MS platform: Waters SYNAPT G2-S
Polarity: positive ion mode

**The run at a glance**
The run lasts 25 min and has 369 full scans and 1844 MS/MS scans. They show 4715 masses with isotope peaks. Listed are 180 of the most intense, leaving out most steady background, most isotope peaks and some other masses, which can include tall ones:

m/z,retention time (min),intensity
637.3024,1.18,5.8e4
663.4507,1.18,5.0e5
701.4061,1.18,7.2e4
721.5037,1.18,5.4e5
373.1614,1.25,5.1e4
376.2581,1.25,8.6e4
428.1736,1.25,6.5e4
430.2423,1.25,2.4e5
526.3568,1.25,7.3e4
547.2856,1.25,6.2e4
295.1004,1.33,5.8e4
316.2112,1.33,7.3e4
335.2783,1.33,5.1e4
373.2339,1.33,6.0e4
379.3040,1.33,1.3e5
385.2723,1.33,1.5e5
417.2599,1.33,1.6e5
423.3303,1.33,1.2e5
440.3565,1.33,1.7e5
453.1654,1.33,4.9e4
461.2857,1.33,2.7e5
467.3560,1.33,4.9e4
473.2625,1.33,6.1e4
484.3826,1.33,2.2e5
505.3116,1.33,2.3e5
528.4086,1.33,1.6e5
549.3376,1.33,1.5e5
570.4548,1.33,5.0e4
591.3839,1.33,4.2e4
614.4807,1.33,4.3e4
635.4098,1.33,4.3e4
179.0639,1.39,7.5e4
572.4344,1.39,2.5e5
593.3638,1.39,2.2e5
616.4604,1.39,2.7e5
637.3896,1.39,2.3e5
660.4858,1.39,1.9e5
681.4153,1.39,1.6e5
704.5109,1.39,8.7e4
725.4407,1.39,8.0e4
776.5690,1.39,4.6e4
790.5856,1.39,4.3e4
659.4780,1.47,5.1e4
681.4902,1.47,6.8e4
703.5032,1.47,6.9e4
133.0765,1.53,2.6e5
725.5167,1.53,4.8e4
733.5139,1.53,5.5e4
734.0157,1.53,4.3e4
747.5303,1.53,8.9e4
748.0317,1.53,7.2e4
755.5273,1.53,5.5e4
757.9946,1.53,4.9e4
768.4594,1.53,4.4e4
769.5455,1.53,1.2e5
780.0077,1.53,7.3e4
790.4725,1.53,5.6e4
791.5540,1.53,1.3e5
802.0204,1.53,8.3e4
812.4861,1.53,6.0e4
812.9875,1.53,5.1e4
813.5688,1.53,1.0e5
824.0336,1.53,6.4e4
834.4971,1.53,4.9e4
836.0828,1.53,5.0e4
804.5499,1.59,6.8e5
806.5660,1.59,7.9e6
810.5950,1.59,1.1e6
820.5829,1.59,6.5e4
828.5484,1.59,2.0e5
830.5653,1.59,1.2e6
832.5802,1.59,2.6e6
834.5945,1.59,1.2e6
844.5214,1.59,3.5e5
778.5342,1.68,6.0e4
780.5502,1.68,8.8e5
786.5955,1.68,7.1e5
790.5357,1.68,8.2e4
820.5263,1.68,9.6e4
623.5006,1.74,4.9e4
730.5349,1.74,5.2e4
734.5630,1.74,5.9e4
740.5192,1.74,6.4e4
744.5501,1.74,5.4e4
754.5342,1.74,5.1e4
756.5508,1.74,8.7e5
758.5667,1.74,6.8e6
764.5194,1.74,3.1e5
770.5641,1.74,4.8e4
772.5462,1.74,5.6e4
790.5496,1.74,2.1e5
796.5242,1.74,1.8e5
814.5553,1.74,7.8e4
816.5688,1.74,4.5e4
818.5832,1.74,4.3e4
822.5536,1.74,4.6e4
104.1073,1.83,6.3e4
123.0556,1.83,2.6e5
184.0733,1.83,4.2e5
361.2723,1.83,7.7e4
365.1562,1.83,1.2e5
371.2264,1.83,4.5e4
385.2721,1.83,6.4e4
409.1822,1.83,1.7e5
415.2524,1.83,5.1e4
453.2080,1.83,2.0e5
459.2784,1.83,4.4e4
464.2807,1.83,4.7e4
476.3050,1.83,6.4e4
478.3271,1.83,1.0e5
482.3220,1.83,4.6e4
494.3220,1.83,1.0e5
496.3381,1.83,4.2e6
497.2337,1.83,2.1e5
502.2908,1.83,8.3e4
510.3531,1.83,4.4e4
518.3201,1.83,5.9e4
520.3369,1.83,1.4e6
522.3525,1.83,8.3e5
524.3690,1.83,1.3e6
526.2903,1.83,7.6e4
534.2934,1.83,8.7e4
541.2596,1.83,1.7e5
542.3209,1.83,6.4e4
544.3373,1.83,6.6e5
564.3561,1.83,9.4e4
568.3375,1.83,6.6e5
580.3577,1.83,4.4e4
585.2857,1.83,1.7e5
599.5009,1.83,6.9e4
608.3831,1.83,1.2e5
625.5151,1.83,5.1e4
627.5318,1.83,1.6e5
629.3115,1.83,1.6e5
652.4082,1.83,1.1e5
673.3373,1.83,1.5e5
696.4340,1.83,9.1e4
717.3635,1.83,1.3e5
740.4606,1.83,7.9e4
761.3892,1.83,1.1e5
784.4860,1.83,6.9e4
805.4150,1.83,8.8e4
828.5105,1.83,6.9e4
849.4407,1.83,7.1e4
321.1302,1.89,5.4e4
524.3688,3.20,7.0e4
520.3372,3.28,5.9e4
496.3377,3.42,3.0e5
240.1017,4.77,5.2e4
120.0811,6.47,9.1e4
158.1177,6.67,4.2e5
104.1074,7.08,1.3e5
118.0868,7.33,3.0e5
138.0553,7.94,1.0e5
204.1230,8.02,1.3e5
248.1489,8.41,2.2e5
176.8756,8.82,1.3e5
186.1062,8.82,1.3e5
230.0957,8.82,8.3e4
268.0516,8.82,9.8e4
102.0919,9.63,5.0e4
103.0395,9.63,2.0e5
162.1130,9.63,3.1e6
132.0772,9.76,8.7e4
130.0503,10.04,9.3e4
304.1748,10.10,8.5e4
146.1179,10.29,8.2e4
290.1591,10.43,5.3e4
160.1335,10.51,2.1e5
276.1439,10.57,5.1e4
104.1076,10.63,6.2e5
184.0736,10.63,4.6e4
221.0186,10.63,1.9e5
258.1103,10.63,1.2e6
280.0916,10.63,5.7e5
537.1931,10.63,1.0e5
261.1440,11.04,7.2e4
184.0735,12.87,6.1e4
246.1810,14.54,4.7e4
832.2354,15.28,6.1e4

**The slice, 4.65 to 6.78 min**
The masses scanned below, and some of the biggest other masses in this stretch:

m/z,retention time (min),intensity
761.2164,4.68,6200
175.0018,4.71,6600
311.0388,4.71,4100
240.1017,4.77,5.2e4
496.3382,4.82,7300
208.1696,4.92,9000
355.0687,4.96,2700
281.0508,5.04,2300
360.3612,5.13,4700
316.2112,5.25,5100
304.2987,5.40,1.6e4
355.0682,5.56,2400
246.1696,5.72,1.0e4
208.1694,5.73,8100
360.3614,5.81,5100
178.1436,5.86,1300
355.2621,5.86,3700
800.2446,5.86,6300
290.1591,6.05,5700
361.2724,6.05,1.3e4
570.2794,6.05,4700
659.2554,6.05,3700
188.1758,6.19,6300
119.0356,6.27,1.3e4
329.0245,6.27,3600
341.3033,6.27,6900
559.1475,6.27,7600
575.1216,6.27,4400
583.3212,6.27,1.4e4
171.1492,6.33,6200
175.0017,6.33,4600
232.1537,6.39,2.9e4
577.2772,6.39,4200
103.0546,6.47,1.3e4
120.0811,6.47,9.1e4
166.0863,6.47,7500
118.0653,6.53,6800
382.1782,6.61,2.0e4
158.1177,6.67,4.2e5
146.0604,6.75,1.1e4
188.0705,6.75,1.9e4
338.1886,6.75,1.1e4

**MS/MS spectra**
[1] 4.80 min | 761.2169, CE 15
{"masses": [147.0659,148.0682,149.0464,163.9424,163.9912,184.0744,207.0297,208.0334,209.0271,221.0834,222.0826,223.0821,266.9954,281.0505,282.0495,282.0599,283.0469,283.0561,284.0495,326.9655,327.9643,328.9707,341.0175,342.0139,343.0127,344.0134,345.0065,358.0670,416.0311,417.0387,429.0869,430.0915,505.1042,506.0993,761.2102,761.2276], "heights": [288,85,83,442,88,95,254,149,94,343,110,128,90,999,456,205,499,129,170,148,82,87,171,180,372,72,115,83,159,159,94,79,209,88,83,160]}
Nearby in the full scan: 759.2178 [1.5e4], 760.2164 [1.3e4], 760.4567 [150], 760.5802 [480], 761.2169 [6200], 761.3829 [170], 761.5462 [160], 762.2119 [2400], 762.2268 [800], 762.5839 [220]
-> Likely siloxane background ion.

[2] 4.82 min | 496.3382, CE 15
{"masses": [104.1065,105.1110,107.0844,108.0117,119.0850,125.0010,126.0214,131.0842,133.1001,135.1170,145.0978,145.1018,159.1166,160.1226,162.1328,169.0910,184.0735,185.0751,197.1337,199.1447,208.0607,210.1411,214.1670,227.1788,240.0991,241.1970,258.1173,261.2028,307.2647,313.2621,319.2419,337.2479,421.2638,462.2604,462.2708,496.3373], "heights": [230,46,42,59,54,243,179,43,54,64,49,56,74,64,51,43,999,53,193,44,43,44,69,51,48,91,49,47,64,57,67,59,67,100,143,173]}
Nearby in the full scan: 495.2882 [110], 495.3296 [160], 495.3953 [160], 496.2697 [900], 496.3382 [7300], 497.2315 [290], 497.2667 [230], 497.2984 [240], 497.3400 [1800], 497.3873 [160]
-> Lipid: LPC 16:0 (C24H50NO7P, [M+H]+). Branching and the place of the chain on the backbone are not determined.
Assigned peaks:
- 104.1065: C5H14NO+
- 119.0850: C9H11+
- 125.0010: C2H6O4P+
- 135.1170: C10H15+
- 145.1018: C11H13+
- 159.1166: C12H15+
- 184.0735: C5H15NO4P+
- 197.1337: C15H17+
- 227.1788: C17H23+
- 240.0991: C8H19NO5P+
- 241.1970: C18H25+
- 319.2419: C17H36O3P+
- 496.3373: C24H51NO7P+ (precursor)

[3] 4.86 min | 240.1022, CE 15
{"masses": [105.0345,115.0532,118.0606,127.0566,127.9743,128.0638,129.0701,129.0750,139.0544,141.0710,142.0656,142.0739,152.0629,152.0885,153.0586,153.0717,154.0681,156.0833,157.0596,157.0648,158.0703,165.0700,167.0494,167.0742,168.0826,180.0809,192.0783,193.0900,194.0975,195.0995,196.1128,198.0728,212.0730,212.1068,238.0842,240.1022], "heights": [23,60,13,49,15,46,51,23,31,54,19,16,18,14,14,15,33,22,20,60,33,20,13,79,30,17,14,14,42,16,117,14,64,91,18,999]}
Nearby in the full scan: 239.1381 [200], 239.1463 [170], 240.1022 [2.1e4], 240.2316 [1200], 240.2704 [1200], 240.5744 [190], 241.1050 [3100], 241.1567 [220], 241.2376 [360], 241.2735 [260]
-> Best ion formula, uncertain: C15H14NO2+. A better scan would help confirm this.
Assigned peaks:
- 105.0345: C7H5O+
- 115.0532: C9H7+
- 129.0701: C10H9+
- 139.0544: C11H7+
- 141.0710: C11H9+ (C4H5NO2 lost)
- 142.0656: C10H8N+ (C5H6O2 lost)
- 152.0629: C12H8+•
- 153.0586: C11H7N+•
- 157.0648: C11H9O+ (C4H5NO lost)
- 165.0700: C13H9+ (C2H5NO2 lost)
- 167.0494: C12H7O+ (C3H7NO lost)
- 167.0742: C12H9N+•
- 180.0809: C13H10N+ (C2H4O2 lost)
- 193.0900: C14H11N+•
- 194.0975: C14H12N+ (CH2O2 lost)
- 196.1128: C14H14N+ (CO2 lost)
- 212.1068: C14H14NO+ (CO lost)
- 240.1022: C15H14NO2+ (precursor)

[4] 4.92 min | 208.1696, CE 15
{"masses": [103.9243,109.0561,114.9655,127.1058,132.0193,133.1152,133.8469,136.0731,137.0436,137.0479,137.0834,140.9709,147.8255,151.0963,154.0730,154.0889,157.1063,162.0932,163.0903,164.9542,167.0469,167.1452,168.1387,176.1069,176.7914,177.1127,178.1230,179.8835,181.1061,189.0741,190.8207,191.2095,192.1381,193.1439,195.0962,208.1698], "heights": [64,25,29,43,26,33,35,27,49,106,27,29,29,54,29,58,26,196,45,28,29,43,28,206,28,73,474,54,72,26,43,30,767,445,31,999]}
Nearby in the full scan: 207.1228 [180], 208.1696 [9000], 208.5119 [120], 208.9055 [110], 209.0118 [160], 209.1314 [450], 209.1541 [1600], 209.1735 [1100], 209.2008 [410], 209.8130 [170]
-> Likely formula C13H21NO ([M+H]+, ion C13H22NO+). A better scan would help confirm this.
Assigned peaks:
- 178.1230: C11H16NO+ (C2H6 lost)
- 192.1381: C12H18NO+ (CH4 lost)
- 208.1698: C13H22NO+ (precursor)

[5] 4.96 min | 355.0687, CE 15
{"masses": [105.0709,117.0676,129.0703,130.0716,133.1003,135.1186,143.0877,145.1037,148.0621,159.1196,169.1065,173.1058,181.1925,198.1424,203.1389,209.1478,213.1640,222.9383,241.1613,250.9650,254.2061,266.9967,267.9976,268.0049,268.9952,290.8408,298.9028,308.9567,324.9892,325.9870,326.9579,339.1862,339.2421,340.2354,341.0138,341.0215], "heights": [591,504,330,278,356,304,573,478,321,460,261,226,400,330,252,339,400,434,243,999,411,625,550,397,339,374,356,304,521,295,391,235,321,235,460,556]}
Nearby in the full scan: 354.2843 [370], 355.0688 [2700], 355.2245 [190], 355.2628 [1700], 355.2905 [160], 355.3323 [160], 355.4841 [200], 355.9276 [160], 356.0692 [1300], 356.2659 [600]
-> By mass alone: 129.0703 C10H9+, 105.0709 C8H9+. The spectrum may be mixed.

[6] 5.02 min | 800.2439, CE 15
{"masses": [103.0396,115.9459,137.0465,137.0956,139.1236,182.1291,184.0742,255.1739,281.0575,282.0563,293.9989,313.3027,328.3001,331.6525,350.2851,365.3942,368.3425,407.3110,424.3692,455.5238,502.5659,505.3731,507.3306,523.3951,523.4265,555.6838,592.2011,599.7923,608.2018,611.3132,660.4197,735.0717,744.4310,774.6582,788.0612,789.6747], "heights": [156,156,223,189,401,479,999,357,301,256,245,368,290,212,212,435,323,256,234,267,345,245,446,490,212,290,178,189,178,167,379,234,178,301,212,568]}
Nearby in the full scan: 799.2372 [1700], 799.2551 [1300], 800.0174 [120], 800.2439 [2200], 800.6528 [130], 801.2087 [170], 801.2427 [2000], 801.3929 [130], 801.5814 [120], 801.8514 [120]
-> By mass alone: 139.1236 C8H15N2+, 103.0396 C4H7O3+.

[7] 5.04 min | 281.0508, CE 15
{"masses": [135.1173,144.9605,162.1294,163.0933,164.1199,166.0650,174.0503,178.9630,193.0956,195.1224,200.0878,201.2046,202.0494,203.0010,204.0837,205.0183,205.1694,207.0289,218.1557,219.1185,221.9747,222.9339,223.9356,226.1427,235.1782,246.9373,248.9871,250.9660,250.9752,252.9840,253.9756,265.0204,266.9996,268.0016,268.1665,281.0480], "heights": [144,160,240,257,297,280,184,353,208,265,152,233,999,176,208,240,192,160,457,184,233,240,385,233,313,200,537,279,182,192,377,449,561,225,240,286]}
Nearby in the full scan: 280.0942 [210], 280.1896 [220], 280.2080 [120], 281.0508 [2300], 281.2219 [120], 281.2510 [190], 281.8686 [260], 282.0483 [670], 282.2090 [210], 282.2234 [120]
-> Best ion formula, uncertain: C20H10P+. Possibly formed in the source. Some main peaks are unassigned, so the spectrum may be mixed. The spectrum may be mixed.

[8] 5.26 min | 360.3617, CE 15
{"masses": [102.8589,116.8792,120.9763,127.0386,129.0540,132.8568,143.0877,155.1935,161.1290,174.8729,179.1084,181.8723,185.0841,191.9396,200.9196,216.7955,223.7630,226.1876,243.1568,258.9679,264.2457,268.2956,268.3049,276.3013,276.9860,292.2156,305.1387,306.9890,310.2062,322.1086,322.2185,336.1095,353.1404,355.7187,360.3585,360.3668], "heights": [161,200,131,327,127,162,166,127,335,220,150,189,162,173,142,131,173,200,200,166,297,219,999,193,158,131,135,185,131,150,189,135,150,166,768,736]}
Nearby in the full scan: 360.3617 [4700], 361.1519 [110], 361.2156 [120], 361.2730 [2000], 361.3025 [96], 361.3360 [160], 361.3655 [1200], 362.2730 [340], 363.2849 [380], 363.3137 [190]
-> Ion formula C25H46N+; adduct and structure open. A better scan would help confirm this. Some main peaks are unassigned, so the spectrum may be mixed.

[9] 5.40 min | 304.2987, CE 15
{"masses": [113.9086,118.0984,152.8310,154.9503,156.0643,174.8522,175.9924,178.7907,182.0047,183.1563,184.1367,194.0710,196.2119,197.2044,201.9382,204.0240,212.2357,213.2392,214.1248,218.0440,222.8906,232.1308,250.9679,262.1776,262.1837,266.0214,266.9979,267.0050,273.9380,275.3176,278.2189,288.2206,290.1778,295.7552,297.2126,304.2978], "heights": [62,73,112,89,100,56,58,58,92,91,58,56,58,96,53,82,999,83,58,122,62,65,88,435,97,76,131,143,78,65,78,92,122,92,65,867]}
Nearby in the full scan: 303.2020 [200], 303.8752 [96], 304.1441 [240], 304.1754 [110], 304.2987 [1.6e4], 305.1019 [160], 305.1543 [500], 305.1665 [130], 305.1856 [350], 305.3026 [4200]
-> Best ion formula, uncertain: C21H38N+.

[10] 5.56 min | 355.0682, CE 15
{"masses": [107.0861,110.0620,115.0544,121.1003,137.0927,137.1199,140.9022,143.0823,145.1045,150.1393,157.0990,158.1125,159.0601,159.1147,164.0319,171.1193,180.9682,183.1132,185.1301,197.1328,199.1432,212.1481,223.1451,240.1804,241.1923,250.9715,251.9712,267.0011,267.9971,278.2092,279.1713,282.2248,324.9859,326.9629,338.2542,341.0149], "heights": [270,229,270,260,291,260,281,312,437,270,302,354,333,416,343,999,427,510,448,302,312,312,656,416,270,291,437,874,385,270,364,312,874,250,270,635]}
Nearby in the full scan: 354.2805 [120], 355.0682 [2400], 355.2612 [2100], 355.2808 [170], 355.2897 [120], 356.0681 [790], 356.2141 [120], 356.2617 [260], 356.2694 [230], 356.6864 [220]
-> By mass alone: 115.0544 C9H7+, 107.0861 C8H11+. The spectrum may be mixed.

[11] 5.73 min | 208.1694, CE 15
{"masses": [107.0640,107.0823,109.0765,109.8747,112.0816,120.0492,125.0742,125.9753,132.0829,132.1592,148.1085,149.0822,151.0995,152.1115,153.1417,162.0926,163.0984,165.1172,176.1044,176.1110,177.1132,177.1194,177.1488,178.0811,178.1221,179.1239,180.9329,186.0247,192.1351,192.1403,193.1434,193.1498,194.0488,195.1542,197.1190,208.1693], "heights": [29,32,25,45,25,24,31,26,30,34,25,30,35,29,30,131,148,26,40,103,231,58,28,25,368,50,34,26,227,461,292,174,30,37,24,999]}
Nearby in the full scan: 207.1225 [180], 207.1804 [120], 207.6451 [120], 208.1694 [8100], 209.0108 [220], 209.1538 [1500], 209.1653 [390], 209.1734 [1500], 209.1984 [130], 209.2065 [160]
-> Best ion formula, uncertain: C13H22NO+. A better scan would help confirm this.

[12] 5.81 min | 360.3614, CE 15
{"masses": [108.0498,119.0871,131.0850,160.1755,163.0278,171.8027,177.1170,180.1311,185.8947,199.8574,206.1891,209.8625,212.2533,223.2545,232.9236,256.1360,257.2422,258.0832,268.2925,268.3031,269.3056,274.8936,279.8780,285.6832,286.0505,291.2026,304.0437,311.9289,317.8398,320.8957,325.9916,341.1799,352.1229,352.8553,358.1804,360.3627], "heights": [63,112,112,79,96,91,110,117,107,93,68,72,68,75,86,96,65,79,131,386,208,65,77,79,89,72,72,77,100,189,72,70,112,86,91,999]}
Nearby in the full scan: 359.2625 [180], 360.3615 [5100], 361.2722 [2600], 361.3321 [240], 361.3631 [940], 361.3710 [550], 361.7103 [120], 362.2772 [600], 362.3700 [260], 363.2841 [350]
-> Best ion formula, uncertain: C25H46N+. Some main peaks are unassigned, so the spectrum may be mixed.

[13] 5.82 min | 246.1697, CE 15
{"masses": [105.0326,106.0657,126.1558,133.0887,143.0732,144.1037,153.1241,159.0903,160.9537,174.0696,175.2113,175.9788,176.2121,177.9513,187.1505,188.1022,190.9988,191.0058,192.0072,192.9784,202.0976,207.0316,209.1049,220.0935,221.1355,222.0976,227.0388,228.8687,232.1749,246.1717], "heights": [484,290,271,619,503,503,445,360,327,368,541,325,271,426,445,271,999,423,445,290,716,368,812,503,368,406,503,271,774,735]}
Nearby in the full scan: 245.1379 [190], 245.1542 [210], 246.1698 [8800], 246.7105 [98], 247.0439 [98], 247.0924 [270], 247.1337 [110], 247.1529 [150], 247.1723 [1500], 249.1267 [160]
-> Best ion formula, uncertain: C12H24NO4+. A better scan would help confirm this. Some main peaks are unassigned, so the spectrum may be mixed.

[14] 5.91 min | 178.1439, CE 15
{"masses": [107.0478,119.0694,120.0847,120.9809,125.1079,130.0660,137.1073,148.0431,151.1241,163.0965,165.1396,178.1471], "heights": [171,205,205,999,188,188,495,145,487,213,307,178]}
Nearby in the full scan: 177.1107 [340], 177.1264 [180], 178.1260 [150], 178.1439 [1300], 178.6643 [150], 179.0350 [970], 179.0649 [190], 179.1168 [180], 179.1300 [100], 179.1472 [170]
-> Best ion formula, uncertain: C8H20NO3+. Another ion of the same compound would help confirm this. Some main peaks are unassigned, so the spectrum may be mixed. The spectrum may be mixed.

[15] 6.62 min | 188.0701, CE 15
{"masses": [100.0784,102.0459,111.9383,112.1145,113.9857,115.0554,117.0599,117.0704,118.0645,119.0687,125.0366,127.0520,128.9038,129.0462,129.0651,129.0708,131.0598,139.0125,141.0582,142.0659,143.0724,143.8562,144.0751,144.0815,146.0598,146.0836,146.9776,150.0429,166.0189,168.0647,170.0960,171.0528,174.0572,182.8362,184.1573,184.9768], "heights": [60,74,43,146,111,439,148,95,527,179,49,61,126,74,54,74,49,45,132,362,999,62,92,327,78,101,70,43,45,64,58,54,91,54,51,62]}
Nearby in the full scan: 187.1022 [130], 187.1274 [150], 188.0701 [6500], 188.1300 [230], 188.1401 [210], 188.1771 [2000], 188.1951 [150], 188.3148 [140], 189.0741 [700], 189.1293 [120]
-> Ion formula C11H10NO2+; adduct and structure open.
Assigned peaks:
- 115.0554: C9H7+ (C2H3NO2 lost)
- 117.0704: C9H9+ (C2HNO2 lost)
- 118.0645: C8H8N+ (C3H2O2 lost)
- 129.0708: C10H9+ (CHNO2 lost)
- 141.0582: C10H7N+•
- 142.0659: C10H8N+ (CH2O2 lost)
- 143.0724: C10H9N+•
- 144.0815: C10H10N+ (CO2 lost)
- 146.0598: C9H8NO+ (C2H2O lost)

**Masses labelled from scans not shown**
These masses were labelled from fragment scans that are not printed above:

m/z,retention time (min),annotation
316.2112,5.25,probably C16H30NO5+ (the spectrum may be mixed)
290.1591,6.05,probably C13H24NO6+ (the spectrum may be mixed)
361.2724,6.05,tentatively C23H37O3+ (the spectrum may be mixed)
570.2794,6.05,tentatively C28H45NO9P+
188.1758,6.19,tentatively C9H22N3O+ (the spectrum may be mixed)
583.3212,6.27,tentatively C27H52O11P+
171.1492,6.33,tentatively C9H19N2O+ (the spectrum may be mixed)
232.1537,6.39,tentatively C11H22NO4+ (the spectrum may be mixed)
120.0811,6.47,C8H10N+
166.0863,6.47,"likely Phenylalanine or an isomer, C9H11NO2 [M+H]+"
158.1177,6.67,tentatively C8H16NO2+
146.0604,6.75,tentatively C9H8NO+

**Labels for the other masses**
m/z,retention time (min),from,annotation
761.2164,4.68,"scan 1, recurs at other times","probably a siloxane background ion (perhaps background, or a peak's tail)"
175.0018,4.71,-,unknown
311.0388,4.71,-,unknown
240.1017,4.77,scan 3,tentatively C15H14NO2+
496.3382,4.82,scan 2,"LPC 16:0, C24H50NO7P [M+H]+"
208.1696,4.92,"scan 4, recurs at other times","probably C13H21NO [M+H]+ (perhaps background, or a peak's tail)"
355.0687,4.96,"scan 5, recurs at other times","unknown (perhaps background, or a peak's tail)"
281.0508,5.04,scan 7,tentatively C20H10P+ (the spectrum may be mixed)
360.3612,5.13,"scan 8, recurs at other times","probably C25H46N+ (the spectrum may be mixed) (perhaps background, or a peak's tail)"
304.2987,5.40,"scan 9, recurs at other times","tentatively C21H38N+ (perhaps background, or a peak's tail)"
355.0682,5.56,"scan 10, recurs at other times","unknown (perhaps background, or a peak's tail)"
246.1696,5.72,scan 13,tentatively C12H24NO4+ (the spectrum may be mixed)
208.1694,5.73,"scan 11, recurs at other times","tentatively C13H22NO+ (perhaps background, or a peak's tail)"
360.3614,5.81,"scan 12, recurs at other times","tentatively C25H46N+ (the spectrum may be mixed) (perhaps background, or a peak's tail)"
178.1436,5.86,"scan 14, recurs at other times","tentatively C8H20NO3+ (the spectrum may be mixed) (perhaps background, or a peak's tail)"
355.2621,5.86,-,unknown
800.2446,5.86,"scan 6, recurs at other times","unknown (perhaps background, or a peak's tail)"
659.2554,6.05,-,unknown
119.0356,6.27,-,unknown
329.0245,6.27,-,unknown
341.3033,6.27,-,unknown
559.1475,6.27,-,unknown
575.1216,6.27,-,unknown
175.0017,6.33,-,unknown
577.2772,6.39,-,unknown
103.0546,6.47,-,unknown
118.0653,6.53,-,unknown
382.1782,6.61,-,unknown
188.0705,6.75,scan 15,C11H10NO2+
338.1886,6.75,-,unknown